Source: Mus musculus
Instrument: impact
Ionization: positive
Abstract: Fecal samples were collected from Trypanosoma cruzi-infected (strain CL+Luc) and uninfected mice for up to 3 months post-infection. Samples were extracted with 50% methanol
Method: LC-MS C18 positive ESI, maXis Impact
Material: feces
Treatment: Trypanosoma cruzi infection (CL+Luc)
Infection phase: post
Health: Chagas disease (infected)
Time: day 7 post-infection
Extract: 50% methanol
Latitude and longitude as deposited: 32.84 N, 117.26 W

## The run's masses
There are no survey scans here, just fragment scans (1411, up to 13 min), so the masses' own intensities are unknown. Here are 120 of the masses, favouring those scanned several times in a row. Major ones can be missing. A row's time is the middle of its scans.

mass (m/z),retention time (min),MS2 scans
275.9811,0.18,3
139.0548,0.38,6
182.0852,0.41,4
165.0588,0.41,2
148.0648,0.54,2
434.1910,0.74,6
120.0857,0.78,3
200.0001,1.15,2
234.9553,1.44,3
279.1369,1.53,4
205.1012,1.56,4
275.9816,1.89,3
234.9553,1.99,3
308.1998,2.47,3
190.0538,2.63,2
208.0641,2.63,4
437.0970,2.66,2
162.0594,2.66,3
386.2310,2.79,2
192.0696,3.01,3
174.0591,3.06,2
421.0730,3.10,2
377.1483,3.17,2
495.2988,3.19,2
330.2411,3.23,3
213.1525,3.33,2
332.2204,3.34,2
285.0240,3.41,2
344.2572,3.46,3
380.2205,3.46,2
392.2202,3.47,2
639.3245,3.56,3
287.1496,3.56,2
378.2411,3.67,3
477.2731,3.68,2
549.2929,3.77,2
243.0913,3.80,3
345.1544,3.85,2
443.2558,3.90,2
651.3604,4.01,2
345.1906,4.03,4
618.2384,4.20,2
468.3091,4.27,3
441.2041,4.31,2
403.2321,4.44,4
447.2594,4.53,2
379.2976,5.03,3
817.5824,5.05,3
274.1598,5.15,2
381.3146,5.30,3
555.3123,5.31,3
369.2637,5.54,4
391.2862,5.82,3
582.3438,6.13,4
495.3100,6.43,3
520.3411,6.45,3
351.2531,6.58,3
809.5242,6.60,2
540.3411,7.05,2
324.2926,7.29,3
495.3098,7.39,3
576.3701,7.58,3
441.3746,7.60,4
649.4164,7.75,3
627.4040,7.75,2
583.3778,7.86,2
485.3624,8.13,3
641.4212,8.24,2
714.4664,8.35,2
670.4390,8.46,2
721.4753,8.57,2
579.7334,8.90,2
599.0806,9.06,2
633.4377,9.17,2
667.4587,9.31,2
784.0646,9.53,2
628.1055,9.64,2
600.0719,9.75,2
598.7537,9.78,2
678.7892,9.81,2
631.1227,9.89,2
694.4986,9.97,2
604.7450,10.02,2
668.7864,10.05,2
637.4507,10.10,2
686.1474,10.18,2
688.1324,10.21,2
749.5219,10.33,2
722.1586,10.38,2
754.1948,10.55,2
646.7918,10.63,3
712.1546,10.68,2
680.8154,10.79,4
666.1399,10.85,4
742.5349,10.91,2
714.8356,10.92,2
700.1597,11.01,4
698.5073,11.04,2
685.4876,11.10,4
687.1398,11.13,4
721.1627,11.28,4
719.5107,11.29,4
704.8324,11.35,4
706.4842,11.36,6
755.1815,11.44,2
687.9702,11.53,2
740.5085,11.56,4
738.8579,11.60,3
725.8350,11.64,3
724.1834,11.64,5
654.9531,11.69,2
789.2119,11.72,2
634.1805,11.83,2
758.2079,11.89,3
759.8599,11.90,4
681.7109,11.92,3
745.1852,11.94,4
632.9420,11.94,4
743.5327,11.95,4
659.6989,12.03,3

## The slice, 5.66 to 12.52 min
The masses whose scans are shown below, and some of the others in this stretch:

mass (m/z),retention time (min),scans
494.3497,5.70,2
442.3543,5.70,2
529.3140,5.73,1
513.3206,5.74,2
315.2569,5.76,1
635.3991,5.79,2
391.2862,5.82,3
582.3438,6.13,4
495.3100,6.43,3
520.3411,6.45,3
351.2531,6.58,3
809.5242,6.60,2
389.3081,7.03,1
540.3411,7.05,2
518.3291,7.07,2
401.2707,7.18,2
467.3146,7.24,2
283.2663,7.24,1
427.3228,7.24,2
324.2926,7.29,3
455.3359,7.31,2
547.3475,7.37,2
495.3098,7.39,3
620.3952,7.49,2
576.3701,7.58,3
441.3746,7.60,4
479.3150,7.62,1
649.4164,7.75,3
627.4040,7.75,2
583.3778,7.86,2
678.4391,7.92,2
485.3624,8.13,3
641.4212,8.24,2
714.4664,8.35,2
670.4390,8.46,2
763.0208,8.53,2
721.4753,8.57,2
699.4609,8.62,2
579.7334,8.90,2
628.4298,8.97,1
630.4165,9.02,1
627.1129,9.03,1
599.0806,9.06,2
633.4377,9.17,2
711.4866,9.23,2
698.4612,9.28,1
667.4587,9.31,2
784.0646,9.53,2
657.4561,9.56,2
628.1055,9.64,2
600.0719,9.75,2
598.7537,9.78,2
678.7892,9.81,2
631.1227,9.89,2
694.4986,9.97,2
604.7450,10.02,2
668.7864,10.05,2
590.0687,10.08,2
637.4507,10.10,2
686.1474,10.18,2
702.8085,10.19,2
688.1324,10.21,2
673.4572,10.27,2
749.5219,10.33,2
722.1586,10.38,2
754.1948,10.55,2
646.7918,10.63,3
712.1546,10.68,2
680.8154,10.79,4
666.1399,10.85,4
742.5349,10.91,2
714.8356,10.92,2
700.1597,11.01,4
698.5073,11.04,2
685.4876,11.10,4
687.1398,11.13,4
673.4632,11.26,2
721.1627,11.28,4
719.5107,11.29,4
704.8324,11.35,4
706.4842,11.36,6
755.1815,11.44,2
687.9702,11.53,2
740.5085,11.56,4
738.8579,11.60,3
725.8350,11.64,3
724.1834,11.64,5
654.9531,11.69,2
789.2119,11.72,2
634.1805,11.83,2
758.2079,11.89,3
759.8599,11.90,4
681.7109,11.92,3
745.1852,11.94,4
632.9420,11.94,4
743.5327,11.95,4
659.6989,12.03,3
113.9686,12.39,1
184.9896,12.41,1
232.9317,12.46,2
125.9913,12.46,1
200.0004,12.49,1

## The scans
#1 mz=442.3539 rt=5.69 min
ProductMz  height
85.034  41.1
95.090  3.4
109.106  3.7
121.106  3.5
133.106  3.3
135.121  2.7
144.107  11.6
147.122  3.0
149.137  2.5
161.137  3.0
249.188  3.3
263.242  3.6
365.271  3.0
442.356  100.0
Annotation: Ion formula probably C25H48NO5+.

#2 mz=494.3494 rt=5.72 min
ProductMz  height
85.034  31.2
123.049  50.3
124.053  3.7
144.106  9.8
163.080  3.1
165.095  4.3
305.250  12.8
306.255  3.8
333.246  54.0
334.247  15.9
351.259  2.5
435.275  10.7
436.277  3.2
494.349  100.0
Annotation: Ion formula probably C28H48NO6+. A better scan would help confirm this.

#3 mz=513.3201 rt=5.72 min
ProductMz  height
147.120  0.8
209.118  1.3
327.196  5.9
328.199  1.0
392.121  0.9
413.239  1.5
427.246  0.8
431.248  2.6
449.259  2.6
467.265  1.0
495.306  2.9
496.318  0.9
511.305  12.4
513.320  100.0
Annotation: Ion formula probably C29H46NaO6+. A better scan would help confirm this.

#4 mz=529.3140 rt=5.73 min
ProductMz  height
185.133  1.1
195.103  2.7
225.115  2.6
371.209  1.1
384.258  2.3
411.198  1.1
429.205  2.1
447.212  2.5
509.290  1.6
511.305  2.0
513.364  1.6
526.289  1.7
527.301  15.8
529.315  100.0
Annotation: Ion formula probably C29H46NaO7+. A better scan would help confirm this.

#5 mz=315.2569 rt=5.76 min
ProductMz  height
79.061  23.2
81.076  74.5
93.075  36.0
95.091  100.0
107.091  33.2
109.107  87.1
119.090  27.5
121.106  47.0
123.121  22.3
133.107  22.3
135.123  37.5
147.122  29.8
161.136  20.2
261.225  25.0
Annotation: C18H35O4+; most likely C18H34O4 as [M+H]+. No structure assigned. Some main peaks are unassigned, so the spectrum may be mixed.

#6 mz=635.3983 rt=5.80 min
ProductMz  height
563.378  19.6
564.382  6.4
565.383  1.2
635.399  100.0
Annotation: C30H60NaO12+; most likely C30H60O12 as [M+Na]+. No structure assigned. This ion alone may not settle the call.

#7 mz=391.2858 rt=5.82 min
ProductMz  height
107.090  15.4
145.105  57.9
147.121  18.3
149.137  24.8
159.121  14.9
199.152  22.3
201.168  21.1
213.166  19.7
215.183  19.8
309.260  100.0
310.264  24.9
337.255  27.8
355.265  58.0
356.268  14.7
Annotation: The ion is C24H39O4+. A better scan would help confirm this.

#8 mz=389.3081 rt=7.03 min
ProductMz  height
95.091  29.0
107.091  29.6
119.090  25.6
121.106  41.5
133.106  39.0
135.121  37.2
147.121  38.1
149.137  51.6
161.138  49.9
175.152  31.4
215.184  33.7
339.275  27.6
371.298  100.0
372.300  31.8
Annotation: The ion is C25H41O3+. Some main peaks are unassigned, so the spectrum may be mixed.

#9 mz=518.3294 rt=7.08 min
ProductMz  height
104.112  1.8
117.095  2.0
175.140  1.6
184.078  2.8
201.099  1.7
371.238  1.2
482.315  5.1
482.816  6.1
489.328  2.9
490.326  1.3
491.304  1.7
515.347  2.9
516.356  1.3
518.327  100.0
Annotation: Ion formula probably C26H49NO7P+. A better scan would help confirm this.

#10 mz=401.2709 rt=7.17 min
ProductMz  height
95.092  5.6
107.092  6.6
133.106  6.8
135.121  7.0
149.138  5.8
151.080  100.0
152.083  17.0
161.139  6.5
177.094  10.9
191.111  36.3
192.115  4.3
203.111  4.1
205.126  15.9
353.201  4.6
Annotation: Ion formula probably C25H37O4+. Some main peaks are unassigned, so the spectrum may be mixed.

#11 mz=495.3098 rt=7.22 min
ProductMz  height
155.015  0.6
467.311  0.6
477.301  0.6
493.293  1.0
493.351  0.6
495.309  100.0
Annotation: Ion formula probably C29H44NaO5+.

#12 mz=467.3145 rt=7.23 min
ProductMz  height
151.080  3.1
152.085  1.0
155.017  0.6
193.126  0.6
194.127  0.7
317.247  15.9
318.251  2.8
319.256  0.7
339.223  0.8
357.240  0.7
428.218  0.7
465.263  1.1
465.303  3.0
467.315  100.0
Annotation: Ion formula probably C28H44NaO4+. A better scan would help confirm this.
Annotated peaks: 357.240 C21H34NaO3+; 467.315 C28H44NaO4+ precursor

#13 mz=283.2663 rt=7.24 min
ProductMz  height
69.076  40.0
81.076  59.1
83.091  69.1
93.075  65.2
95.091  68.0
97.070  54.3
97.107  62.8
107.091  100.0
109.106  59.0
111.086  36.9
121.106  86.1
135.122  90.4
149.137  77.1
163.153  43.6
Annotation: Ion formula probably C18H35O2+. A better scan would help confirm this. Some main peaks are unassigned, so the spectrum may be mixed.

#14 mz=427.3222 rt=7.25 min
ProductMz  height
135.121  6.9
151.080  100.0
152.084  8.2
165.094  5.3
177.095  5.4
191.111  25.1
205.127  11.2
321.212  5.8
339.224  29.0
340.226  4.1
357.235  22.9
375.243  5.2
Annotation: C28H43O3+; most likely C28H42O3 as [M+H]+. No structure assigned. Some main peaks are unassigned, so the spectrum may be mixed.

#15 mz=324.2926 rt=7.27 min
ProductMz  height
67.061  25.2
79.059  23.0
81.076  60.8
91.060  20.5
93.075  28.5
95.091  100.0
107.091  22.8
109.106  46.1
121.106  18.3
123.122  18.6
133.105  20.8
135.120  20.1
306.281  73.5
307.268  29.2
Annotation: Ion formula probably C20H38NO2+. A better scan would help confirm this. Some main peaks are unassigned, so the spectrum may be mixed.

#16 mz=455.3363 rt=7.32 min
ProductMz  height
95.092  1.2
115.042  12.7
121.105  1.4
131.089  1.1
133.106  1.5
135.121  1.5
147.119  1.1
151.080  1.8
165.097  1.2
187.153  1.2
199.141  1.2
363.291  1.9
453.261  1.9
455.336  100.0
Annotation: Ion formula probably C24H48NaO6+. A better scan would help confirm this.

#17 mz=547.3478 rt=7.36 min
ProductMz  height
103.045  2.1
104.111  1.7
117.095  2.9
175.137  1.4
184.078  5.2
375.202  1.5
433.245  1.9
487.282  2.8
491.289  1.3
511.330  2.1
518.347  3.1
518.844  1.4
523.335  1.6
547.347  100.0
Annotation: Precursor loses 2 H2O to 511.330, C4H8 to 491.289.

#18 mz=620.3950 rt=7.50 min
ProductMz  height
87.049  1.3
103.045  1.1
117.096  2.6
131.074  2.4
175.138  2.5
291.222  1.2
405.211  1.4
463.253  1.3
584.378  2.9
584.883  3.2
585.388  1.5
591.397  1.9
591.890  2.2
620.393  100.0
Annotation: Precursor loses 2 H2O to 584.378.

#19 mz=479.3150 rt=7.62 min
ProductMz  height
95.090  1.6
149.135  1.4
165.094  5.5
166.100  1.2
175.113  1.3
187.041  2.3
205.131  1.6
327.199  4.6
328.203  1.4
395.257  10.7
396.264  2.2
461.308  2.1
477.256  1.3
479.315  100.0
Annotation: C29H44NaO4+; most likely C29H44O4 as [M+Na]+. No structure assigned.
Annotated peaks: 149.135 C11H17+; 175.113 C12H15O+; 187.041 C11H7O3+; 327.199 C21H27O3+; 461.308 C29H42NaO3+ (H2O lost); 479.315 C29H44NaO4+ precursor
Possible structures for C29H44O4 [M+Na]+ (probability): CC(C)=CC(O)C(O)C(C)=CCCC(C)=CCCC1(C)CCc2c(C)c(O)c(C)c(C)c2O1 (in silico) 0.08; CC(=CCCC(C)=CCCC1(C)CCc2c(C)c(O)c(C)c(C)c2O1)CCC=C(CO)CO 0.04; other 0.88

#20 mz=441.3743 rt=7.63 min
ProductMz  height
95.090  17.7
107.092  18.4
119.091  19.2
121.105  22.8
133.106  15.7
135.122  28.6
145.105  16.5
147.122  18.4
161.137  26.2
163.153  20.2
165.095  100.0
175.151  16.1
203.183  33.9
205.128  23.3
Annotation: Ion formula probably C30H49O2+. Some main peaks are unassigned, so the spectrum may be mixed.

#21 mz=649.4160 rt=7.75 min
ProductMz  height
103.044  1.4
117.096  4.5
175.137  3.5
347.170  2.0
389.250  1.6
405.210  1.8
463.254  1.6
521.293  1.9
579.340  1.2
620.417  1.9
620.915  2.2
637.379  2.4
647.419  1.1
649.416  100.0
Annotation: No confident match or formula.

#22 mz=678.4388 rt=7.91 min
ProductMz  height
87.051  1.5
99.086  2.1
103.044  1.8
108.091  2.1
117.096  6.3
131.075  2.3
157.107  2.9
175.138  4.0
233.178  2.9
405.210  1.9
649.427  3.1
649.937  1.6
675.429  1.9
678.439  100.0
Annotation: No confident match or formula.

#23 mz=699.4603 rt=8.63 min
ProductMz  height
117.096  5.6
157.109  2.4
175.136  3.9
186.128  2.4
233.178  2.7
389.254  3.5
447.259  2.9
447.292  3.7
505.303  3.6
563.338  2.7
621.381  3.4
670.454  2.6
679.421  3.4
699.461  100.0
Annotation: Unassigned.

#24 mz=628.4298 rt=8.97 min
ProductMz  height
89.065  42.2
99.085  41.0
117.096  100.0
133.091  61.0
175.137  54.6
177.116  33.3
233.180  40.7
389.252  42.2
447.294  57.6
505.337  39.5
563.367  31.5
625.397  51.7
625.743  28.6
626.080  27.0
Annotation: Likely siloxane background ion. A better scan would help confirm this.

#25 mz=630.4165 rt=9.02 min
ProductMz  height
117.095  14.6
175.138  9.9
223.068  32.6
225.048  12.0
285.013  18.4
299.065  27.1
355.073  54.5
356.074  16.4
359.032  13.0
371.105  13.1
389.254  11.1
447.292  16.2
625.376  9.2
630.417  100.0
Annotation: Likely siloxane background ion.

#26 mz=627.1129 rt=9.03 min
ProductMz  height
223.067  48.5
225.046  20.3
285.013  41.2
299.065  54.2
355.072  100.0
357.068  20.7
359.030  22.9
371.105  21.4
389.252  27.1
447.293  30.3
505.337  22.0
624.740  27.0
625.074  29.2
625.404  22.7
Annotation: Likely siloxane background ion.

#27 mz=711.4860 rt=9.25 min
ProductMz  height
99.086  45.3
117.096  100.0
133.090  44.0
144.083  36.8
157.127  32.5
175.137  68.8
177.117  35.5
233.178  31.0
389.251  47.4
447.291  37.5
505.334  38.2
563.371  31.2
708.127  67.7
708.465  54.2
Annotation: No annotation.

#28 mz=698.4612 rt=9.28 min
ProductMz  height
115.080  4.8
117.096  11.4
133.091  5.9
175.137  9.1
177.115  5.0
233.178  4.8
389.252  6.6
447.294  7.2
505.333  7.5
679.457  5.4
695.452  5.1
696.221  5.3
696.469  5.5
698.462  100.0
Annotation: No annotation.

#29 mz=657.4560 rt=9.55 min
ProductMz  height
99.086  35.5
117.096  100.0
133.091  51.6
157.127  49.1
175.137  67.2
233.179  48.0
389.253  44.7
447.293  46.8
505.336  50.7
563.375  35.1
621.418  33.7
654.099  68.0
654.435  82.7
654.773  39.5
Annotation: Ion formula probably C34H66NaO10+. This spectrum alone may not be enough to confirm it. Some main peaks are unassigned, so the spectrum may be mixed.

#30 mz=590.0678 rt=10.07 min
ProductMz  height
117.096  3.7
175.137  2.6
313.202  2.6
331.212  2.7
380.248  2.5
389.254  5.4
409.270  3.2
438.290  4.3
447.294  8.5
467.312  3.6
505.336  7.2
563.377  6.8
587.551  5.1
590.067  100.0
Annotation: Likely inorganic or metal-containing ion. A better scan would help confirm this.

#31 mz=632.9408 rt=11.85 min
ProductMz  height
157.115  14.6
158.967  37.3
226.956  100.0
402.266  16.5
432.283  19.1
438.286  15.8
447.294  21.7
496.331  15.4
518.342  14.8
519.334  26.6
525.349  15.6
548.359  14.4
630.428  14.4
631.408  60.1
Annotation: Likely inorganic or metal-containing ion. A better scan would help confirm this.

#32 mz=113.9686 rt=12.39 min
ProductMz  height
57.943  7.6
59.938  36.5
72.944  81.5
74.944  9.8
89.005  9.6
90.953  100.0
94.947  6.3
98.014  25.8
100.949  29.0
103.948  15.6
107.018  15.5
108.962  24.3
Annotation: Likely inorganic or metal-containing ion.

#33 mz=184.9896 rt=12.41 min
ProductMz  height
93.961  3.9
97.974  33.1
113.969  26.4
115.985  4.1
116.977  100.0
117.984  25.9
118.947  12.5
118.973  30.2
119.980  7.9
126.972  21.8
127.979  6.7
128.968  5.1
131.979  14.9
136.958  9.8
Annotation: Likely inorganic or metal-containing ion.

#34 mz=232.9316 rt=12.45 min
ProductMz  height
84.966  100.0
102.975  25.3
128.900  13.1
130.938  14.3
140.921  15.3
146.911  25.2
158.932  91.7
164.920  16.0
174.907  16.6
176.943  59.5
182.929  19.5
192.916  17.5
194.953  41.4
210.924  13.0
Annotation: Likely inorganic or metal-containing ion.

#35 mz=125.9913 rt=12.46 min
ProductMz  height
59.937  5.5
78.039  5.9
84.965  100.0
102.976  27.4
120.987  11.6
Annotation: Likely inorganic or metal-containing ion.

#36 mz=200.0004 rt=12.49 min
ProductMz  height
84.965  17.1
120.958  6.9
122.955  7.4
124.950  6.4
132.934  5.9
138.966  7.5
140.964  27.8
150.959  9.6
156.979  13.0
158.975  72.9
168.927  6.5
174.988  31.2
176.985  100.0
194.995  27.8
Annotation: Likely inorganic or metal-containing ion.

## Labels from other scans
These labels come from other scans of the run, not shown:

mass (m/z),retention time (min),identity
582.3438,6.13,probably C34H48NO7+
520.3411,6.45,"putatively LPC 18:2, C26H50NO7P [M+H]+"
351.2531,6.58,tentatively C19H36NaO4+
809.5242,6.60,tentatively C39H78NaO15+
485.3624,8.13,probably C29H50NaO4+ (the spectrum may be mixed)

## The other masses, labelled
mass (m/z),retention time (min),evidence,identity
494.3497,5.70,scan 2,tentatively C28H48NO6+
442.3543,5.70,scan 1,tentatively C25H48NO5+
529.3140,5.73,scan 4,tentatively C29H46NaO7+
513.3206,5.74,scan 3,tentatively C29H46NaO6+
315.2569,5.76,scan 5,probably C18H34O4 [M+H]+ (the spectrum may be mixed)
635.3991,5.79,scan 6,probably C30H60O12 [M+Na]+
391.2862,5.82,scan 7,probably C24H39O4+
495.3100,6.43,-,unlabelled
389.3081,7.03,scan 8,probably C25H41O3+ (the spectrum may be mixed)
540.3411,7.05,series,"likely a PEG-type polymer or detergent, in a series with steps of C2H4O"
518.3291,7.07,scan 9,"tentatively C26H49NO7P+, in a PEG-type series, so probably a contaminant"
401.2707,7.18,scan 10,tentatively C25H37O4+ (the spectrum may be mixed)
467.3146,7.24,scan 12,tentatively C28H44NaO4+
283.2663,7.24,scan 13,tentatively C18H35O2+ (the spectrum may be mixed)
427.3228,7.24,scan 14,probably C28H42O3 [M+H]+ (the spectrum may be mixed)
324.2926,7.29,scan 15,tentatively C20H38NO2+ (the spectrum may be mixed)
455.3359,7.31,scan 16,tentatively C24H48NaO6+
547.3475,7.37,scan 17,unlabelled
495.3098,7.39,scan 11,tentatively C29H44NaO5+
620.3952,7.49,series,"likely a PEG-type polymer or detergent, in a series with steps of C2H4O"
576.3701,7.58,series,"likely a PEG-type polymer or detergent, in a series with steps of C2H4O"
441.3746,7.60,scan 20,tentatively C30H49O2+ (the spectrum may be mixed)
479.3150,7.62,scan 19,probably C29H44O4 [M+Na]+
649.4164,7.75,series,"likely a PEG-type polymer or detergent, in a series with steps of C2H4O"
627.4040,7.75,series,"likely a PEG-type polymer or detergent, in a series with steps of C2H4O"
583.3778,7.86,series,"likely a PEG-type polymer or detergent, in a series with steps of C2H4O"
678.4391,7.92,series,"likely a PEG-type polymer or detergent, in a series with steps of C2H4O"
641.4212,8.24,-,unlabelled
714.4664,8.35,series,"likely a PEG-type polymer or detergent, in a series with steps of C2H4O"
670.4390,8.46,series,"likely a PEG-type polymer or detergent, in a series with steps of C2H4O"
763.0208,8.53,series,"likely a PEG-type polymer or detergent, in a series with steps of C2H4O"
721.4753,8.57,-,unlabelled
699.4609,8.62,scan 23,unlabelled
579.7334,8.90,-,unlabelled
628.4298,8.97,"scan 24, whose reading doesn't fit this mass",unlabelled
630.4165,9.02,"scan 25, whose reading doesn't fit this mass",unlabelled
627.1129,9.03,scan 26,probably a siloxane background ion
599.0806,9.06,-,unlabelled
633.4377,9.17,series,"likely a PEG-type polymer or detergent, in a series with steps of C2H4O"
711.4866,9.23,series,"likely a PEG-type polymer or detergent, in a series with steps of C2H4O"
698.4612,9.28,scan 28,unlabelled
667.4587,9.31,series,"likely a PEG-type polymer or detergent, in a series with steps of C2H4O"
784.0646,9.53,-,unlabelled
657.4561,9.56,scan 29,"tentatively C34H66NaO10+ (the spectrum may be mixed), in a PEG-type series, so probably a contaminant"
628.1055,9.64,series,"likely a PEG-type polymer or detergent, in a series with steps of C2H4O"
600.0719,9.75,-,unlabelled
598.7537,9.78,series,"likely a PEG-type polymer or detergent, in a series with steps of C2H4O"
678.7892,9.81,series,"likely a PEG-type polymer or detergent, in a series with steps of C2H4O"
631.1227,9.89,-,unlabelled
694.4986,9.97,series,"likely a PEG-type polymer or detergent, in a series with steps of C2H4O"
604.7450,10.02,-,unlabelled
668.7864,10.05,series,"likely a PEG-type polymer or detergent, in a series with steps of C2H4O"
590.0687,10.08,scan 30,probably an inorganic or metal-containing ion
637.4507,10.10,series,"likely a PEG-type polymer or detergent, in a series with steps of C2H4O"
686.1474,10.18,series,"likely a PEG-type polymer or detergent, in a series with steps of C2H4O"
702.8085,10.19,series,"likely a PEG-type polymer or detergent, in a series with steps of C2H4O"
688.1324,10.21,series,"likely a PEG-type polymer or detergent, in a series with steps of C2H4O"
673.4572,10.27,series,"likely a PEG-type polymer or detergent, in a series with steps of C2H4O"
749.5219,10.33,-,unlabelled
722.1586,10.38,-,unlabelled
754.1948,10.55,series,"likely a PEG-type polymer or detergent, in a series with steps of C2H4O"
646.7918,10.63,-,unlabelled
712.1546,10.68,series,"likely a PEG-type polymer or detergent, in a series with steps of C2H4O"
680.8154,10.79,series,"likely a PEG-type polymer or detergent, in a series with steps of C2H4O"
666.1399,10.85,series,"likely a PEG-type polymer or detergent, in a series with steps of C2H4O"
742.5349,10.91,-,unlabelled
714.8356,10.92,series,"likely a PEG-type polymer or detergent, in a series with steps of C2H4O"
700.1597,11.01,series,"likely a PEG-type polymer or detergent, in a series with steps of C2H4O"
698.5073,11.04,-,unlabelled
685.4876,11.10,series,"likely a PEG-type polymer or detergent, in a series with steps of C2H4O"
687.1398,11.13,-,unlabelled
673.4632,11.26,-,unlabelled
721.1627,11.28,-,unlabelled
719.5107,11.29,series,"likely a PEG-type polymer or detergent, in a series with steps of C2H4O"
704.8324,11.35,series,"likely a PEG-type polymer or detergent, in a series with steps of C2H4O"
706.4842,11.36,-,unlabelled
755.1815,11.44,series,"likely a PEG-type polymer or detergent, in a series with steps of C2H4O"
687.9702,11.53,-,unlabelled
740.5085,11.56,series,"likely a PEG-type polymer or detergent, in a series with steps of C2H4O"
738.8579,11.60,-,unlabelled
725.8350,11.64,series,"likely a PEG-type polymer or detergent, in a series with steps of C2H4O"
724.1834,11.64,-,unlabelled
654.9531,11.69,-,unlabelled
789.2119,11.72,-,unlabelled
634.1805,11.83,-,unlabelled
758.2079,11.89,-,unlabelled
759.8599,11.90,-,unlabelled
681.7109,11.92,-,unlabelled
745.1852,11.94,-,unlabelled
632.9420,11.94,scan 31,probably an inorganic or metal-containing ion
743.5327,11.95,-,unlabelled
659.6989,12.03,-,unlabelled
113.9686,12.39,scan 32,probably an inorganic or metal-containing ion
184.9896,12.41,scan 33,probably an inorganic or metal-containing ion
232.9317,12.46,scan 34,probably an inorganic or metal-containing ion
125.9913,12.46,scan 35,probably an inorganic or metal-containing ion
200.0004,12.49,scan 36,probably an inorganic or metal-containing ion